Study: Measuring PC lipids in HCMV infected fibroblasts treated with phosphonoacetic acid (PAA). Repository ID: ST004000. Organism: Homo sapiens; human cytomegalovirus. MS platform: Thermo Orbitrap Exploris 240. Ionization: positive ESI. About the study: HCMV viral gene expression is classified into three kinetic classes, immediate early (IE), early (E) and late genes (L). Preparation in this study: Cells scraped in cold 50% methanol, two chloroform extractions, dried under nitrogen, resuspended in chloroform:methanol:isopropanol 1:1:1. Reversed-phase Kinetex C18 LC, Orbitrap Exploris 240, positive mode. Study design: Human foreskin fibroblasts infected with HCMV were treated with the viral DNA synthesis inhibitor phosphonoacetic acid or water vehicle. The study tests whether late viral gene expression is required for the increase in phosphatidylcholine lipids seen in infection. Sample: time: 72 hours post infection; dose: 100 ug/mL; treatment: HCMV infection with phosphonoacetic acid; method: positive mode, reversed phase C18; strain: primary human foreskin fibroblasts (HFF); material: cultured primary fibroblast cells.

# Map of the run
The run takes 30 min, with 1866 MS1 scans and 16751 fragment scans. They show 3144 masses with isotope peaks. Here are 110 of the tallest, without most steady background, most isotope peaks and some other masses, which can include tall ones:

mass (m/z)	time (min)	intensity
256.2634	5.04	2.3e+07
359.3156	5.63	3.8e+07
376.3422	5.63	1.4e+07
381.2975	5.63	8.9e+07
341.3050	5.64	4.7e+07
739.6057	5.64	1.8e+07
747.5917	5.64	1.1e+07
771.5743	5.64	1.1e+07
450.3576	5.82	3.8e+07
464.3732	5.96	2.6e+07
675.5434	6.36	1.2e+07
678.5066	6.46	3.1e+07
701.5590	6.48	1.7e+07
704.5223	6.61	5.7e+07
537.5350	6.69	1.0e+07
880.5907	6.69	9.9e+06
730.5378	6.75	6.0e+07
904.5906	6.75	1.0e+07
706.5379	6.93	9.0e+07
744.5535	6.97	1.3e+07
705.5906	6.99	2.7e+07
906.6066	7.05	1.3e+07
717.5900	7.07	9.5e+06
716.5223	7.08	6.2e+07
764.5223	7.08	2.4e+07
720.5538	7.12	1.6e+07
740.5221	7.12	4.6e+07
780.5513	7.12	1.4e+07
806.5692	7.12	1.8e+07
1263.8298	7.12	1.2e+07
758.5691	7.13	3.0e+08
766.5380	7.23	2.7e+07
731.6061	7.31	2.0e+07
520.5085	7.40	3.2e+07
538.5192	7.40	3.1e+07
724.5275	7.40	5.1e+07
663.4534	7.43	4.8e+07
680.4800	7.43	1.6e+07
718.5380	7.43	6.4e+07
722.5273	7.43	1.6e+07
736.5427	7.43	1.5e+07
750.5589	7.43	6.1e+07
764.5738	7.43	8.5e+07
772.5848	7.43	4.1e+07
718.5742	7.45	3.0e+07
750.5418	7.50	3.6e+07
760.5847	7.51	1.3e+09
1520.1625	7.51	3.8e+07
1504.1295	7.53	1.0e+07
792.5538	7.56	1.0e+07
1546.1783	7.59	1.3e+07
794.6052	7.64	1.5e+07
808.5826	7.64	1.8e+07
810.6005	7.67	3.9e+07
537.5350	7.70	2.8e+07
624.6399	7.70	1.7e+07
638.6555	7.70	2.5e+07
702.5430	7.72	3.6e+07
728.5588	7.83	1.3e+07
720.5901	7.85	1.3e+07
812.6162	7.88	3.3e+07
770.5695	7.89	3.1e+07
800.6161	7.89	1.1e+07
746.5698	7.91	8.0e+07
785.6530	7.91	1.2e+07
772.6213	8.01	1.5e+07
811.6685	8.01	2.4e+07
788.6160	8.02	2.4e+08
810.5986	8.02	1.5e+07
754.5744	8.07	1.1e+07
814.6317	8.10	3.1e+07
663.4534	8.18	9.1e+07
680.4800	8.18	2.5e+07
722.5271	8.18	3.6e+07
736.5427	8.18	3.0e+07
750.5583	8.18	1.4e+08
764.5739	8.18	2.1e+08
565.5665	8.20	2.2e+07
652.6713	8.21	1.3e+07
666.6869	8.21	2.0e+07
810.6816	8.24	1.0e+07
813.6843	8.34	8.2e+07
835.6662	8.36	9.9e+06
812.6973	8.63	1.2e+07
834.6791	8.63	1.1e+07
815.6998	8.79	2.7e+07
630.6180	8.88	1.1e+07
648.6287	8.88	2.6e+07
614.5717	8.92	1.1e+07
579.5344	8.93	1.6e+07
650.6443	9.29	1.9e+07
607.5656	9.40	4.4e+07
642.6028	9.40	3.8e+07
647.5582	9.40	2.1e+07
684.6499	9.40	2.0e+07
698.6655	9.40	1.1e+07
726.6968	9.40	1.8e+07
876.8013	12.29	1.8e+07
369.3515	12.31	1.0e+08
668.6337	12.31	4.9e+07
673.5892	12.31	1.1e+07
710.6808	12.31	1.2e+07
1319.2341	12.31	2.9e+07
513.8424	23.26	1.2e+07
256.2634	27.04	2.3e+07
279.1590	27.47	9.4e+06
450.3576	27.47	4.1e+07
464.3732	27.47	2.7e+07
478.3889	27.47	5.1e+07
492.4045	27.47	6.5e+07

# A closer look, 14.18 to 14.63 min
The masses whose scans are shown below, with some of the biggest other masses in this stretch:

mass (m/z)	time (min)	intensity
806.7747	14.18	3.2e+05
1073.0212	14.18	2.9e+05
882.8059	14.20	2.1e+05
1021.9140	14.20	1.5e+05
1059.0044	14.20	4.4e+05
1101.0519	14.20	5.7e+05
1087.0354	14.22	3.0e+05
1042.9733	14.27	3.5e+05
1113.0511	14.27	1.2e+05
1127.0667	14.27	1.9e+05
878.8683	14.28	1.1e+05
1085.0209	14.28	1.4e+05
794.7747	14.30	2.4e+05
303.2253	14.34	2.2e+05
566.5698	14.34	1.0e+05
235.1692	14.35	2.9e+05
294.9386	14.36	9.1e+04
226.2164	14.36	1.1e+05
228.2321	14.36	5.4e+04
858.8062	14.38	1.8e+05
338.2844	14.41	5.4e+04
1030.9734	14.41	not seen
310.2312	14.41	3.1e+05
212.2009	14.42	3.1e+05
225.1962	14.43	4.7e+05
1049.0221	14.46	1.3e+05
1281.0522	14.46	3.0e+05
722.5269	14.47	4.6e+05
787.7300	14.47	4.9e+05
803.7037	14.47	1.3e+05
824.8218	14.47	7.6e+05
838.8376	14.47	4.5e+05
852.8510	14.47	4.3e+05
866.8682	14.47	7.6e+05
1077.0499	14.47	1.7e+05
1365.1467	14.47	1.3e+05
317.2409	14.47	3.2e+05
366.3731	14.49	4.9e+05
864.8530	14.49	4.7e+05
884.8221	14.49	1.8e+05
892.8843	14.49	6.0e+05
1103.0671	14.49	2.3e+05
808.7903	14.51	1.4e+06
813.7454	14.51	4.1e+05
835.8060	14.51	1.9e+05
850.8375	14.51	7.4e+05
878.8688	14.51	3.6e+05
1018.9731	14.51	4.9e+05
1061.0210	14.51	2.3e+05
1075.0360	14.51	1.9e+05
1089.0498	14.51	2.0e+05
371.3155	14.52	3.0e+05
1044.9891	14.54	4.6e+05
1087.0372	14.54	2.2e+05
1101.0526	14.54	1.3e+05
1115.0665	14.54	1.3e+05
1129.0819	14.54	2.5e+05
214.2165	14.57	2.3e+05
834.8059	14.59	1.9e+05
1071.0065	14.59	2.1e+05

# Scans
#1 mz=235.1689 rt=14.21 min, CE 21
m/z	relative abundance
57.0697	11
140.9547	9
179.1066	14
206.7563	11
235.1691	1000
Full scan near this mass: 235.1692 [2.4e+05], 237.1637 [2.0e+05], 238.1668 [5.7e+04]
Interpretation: Ion C15H23O2+, likely [M+H]+ of C15H22O2; structure open.
Ranked candidates for C15H22O2 [M+H]+: 3,5-Ditert-butyl-4-hydroxybenzaldehyde, CC(C)(C)c1cc(C=O)cc(C(C)(C)C)c1O, p=36% | 3,5-Di-tert-butylsalicylaldehyde, CC(C)(C)c1cc(C=O)c(O)c(C(C)(C)C)c1, p=9% | something else, p=55%
Annotated peaks: 235.1691 = C15H23O2+ precursor | 179.1066 = C11H15O2+ | 57.0697 = C4H9+

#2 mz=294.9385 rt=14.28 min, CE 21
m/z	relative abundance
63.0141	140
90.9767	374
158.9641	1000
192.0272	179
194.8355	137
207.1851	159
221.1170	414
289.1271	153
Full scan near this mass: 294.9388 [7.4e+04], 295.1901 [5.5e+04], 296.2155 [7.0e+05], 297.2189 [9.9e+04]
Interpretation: Reads as salt cluster ion.

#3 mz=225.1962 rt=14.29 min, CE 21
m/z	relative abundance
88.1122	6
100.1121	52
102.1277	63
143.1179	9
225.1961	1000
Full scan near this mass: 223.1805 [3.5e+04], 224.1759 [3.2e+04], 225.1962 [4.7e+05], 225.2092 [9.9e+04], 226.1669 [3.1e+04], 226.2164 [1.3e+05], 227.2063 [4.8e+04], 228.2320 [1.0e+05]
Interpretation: Best structure, with high confidence: Dicyclohexylurea, O=C(NC1CCCCC1)NC1CCCCC1 (C13H24N2O, [M+H]+). Class: Organic carbonic acids and derivatives.
Ranked candidates for C13H24N2O [M+H]+: Dicyclohexylurea, O=C(NC1CCCCC1)NC1CCCCC1, p=92% | something else, p=8%
Annotated peaks: 225.1961 = C13H25N2O+ precursor | 143.1179 = C7H15N2O+ | 102.1277 = C6H16N+ | 100.1121 = C6H14N+ | 88.1122 = C5H14N+

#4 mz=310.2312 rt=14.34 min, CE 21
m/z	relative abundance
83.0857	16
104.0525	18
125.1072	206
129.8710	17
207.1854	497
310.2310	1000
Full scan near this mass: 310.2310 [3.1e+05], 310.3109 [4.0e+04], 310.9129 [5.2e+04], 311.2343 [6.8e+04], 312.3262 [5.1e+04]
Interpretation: [M+H]+ of C17H31N3S; best candidate, uncertain: N,N'-dicyclohexylthiomorpholine-4-carboximidamide, C1CCC(N=C(NC2CCCCC2)N2CCSCC2)CC1.
Ranked candidates for C17H31N3S [M+H]+: N,N'-dicyclohexylthiomorpholine-4-carboximidamide, C1CCC(N=C(NC2CCCCC2)N2CCSCC2)CC1, p=57% | something else, p=43%
Annotated peaks: 310.2310 = C17H32N3S+ precursor | 207.1854 = C13H23N2+ | 125.1072 = C7H13N2+

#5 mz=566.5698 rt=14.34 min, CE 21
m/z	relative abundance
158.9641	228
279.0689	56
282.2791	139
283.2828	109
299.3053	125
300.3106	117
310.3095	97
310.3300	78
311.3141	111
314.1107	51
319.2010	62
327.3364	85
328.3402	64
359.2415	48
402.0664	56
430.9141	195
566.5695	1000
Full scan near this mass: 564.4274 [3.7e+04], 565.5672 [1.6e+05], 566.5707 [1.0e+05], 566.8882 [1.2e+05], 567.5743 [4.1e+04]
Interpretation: Ion formula C36H73N2O2+; adduct and structure open. The selected precursor is its M+1 isotope peak. The spectrum may be mixed.

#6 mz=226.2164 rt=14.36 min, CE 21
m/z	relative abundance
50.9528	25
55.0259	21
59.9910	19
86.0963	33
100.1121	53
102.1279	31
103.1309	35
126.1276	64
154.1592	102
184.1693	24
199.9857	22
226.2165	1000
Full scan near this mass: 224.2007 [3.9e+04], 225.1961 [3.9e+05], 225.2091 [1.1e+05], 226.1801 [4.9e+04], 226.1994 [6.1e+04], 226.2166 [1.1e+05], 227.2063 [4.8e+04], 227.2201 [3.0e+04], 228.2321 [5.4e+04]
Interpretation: Ion formula probably C14H28NO+. The spectrum may be mixed.
Annotated peaks: 226.2165 = C14H28NO+ precursor | 184.1693 = C11H22NO+ | 154.1592 = C10H20N+ | 126.1276 = C8H16N+ | 102.1279 = C6H16N+ | 100.1121 = C6H14N+ | 86.0963 = C5H12N+

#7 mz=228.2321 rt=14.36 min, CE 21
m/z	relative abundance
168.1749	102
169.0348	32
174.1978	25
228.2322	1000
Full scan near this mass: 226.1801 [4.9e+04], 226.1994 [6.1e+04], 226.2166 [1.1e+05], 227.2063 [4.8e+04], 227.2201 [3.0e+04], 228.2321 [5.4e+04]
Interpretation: Ion C14H30NO+, likely [M+H]+ of C14H29NO; structure open.
Annotated peaks: 228.2322 = C14H30NO+ precursor | 168.1749 = C11H22N+

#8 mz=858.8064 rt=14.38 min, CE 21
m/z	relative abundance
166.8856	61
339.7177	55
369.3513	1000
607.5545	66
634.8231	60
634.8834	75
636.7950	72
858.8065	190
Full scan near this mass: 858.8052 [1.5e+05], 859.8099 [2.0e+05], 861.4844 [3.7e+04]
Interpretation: A weak lead: CE 32:4, C59H100O2, [M+NH4]+.
Annotated peaks: 858.8065 = C59H104NO2+ precursor | 369.3513 = C27H45+

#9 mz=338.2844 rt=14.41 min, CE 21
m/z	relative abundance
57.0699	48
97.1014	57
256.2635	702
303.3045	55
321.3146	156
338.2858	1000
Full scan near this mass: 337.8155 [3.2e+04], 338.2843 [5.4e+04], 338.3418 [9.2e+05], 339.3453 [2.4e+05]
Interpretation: Formula: undetermined. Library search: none. The spectrum may be mixed.

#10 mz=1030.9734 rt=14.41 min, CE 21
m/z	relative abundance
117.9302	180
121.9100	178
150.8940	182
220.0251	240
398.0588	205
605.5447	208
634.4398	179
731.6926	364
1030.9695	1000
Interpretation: Ion formula probably C66H128NO6+.

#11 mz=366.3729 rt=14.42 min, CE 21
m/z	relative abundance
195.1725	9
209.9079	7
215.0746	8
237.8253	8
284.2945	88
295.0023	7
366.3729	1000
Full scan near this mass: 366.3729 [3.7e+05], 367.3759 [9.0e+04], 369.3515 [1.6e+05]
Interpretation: Ion formula C24H48NO+; adduct and structure open.
Annotated peaks: 366.3729 = C24H48NO+ precursor | 284.2945 = C18H38NO+

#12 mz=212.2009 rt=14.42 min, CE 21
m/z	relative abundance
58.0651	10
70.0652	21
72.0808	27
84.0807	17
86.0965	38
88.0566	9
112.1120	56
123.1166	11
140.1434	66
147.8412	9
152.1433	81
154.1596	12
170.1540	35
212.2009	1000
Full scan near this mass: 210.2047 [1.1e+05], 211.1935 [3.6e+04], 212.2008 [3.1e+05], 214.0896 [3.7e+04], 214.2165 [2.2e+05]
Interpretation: Ion formula C13H26NO+; adduct and structure open.
Annotated peaks: 212.2009 = C13H26NO+ precursor | 170.1540 = C10H20NO+ | 154.1596 = C10H20N+ | 152.1433 = C10H18N+ | 140.1434 = C9H18N+ | 123.1166 = C9H15+ | 112.1120 = C7H14N+ | 86.0965 = C5H12N+ | 84.0807 = C5H10N+ | 72.0808 = C4H10N+ | 70.0652 = C4H8N+ | 58.0651 = C3H8N+

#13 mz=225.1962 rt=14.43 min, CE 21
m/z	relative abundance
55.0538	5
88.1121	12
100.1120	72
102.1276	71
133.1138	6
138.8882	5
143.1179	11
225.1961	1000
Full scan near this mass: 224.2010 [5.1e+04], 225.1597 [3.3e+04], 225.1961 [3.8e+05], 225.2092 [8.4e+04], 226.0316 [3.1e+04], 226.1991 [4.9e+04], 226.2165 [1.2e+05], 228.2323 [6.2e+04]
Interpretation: Best structure, with high confidence: Dicyclohexylurea, O=C(NC1CCCCC1)NC1CCCCC1 (C13H24N2O, [M+H]+). Class: Organic carbonic acids and derivatives.
Ranked candidates for C13H24N2O [M+H]+: Dicyclohexylurea, O=C(NC1CCCCC1)NC1CCCCC1, p=92% | something else, p=8%
Annotated peaks: 225.1961 = C13H25N2O+ precursor | 143.1179 = C7H15N2O+ | 102.1276 = C6H16N+ | 100.1120 = C6H14N+ | 88.1121 = C5H14N+ | 55.0538 = C4H7+

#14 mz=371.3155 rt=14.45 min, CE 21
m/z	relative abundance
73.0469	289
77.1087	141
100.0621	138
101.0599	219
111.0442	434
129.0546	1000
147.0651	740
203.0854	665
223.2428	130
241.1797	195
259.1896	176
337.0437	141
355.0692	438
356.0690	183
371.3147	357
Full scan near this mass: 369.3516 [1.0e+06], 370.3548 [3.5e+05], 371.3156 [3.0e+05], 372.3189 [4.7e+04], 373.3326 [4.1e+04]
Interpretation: [M+H]+ of C22H42O4, probably Di(2-ethylhexyl) adipate, CCCCC(CC)COC(=O)CCCCC(=O)OCC(CC)CCCC. Class: Fatty Acyls.
Ranked candidates for C22H42O4 [M+H]+: Di(2-ethylhexyl) adipate, CCCCC(CC)COC(=O)CCCCC(=O)OCC(CC)CCCC, p=86% | Dioctyl adipate, CCCCCCCCOC(=O)CCCCC(=O)OCCCCCCCC, p=3% | something else, p=11%
Annotated peaks: 371.3147 = C22H43O4+ precursor | 259.1896 = C14H27O4+ | 241.1797 = C14H25O3+ | 223.2428 = C16H31+ | 147.0651 = C6H11O4+ | 129.0546 = C6H9O3+ | 111.0442 = C6H7O2+ | 101.0599 = C5H9O2+

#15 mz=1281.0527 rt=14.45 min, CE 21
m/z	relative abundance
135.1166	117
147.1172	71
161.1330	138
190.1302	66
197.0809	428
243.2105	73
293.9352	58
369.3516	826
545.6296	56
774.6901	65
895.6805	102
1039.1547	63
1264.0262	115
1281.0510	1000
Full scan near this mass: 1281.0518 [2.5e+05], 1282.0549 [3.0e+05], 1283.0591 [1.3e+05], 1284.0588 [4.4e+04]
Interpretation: Neutral losses: NH3 to 1264.0262. Formula: undetermined. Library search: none.

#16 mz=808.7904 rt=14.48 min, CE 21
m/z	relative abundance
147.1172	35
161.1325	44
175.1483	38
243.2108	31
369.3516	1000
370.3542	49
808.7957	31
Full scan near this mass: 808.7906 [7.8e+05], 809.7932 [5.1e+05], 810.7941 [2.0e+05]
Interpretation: A weak lead: CE 28:1, C55H98O2, [M+NH4]+.
Annotated peaks: 808.7957 = C55H102NO2+ precursor | 369.3516 = C27H45+ | 161.1325 = C12H17+

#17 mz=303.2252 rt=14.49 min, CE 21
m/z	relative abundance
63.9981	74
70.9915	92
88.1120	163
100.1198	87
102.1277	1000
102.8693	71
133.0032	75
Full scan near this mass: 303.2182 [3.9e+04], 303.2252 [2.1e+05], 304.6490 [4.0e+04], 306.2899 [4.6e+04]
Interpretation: Formula: undetermined. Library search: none.

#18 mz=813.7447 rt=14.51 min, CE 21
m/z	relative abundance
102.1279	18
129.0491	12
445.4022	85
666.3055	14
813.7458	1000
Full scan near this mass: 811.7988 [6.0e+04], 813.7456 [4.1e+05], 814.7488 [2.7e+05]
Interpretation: Appears at about the same time as scan 16, and the two masses fit one molecule, C55H98O2, as [M+NH4]+ there and [M+Na]+ here. A weak lead: CE 28:1, C55H98O2, [M+Na]+. This ion alone may not settle the call.
Annotated peaks: 813.7458 = C55H98NaO2+ precursor | 445.4022 = C28H54NaO2+

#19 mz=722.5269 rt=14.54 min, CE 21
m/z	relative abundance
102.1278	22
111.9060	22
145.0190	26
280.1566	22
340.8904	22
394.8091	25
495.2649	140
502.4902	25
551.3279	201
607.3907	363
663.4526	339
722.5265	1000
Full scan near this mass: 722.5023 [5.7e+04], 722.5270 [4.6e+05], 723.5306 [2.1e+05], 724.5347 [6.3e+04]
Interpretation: Neutral losses: C3H9N to 663.4526. Formula: undetermined. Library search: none.

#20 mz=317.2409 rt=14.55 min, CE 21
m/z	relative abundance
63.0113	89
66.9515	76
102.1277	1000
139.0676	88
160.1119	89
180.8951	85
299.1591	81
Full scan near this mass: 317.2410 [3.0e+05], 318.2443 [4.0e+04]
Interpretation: Formula: undetermined. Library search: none.

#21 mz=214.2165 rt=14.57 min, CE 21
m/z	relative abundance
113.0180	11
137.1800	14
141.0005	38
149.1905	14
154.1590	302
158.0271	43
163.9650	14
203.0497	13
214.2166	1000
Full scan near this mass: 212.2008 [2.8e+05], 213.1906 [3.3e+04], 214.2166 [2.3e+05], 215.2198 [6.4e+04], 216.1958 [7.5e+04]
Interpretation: Ion formula probably C13H28NO+. This spectrum alone may not be enough to confirm it.
Annotated peaks: 214.2166 = C13H28NO+ precursor | 154.1590 = C10H20N+

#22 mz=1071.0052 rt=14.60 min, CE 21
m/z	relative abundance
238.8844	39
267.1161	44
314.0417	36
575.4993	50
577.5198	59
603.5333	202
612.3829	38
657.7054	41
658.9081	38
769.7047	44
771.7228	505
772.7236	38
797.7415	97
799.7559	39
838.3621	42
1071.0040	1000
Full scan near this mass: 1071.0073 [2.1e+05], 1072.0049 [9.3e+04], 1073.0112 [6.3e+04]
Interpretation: Ion formula probably C69H132NO6+.
Annotated peaks: 1071.0040 = C69H132NO6+ precursor | 799.7559 = C53H99O4+ | 771.7228 = C51H95O4+ | 769.7047 = C51H93O4+ | 603.5333 = C39H71O4+

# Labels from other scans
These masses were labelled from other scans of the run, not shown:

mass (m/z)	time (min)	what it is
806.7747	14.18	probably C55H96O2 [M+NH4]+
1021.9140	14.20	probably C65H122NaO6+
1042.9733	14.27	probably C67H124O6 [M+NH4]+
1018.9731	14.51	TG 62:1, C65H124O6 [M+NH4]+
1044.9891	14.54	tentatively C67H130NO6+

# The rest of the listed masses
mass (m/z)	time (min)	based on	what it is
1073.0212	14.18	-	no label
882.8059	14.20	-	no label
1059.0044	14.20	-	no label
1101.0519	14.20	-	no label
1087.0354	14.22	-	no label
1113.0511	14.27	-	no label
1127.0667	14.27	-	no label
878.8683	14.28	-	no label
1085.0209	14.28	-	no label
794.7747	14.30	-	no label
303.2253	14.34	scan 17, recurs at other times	no label (perhaps background, or a peak's tail)
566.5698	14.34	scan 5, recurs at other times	perhaps an isotope peak of C36H73N2O2+ (perhaps background, or a peak's tail)
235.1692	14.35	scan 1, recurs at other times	probably C15H22O2 [M+H]+ (perhaps background, or a peak's tail)
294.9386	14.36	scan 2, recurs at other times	probably a salt cluster ion (perhaps background, or a peak's tail)
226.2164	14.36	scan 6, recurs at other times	tentatively C14H28NO+ (the spectrum may be mixed) (perhaps background, or a peak's tail)
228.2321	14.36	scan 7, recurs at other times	probably C14H29NO [M+H]+ (perhaps background, or a peak's tail)
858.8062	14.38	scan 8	tentatively CE 32:4, C59H100O2 [M+NH4]+
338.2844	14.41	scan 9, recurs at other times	no label (perhaps background, or a peak's tail)
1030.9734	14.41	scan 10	tentatively C66H128NO6+ (not in the survey scan, so doubtful)
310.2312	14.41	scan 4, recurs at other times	tentatively N,N'-dicyclohexylthiomorpholine-4-carboximidamide, C17H31N3S [M+H]+ (perhaps background, or a peak's tail)
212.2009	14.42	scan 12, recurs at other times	C13H26NO+ (perhaps background, or a peak's tail)
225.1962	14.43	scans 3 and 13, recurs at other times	Dicyclohexylurea, C13H24N2O [M+H]+, usually a lab contaminant (perhaps background, or a peak's tail)
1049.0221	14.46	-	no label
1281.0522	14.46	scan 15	no label
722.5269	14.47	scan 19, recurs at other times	no label (perhaps background, or a peak's tail)
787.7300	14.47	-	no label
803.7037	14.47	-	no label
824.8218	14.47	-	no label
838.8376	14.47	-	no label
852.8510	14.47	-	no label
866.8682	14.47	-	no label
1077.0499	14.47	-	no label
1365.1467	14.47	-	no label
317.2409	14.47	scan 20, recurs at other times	no label (perhaps background, or a peak's tail)
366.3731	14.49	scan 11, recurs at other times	C24H48NO+ (perhaps background, or a peak's tail)
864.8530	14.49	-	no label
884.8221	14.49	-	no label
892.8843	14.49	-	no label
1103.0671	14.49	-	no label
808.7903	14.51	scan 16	tentatively CE 28:1, C55H98O2 [M+NH4]+
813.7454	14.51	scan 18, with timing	probably [M+Na]+ of the molecule that gives 808.7903 (tentatively CE 28:1)
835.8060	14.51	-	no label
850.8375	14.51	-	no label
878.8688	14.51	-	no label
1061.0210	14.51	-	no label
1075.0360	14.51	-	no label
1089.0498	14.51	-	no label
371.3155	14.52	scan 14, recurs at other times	likely Di(2-ethylhexyl) adipate, C22H42O4 [M+H]+, usually a lab contaminant (perhaps background, or a peak's tail)
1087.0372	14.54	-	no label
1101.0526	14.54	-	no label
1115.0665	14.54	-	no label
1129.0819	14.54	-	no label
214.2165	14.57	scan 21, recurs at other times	tentatively C13H28NO+ (perhaps background, or a peak's tail)
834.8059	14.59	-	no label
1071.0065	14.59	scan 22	tentatively C69H132NO6+

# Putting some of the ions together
- At 14.51 min, 2 masses probably come from one molecule, tentatively CE 28:1 (C55H98O2): 808.7903 [M+NH4]+ and 813.7454 [M+Na]+.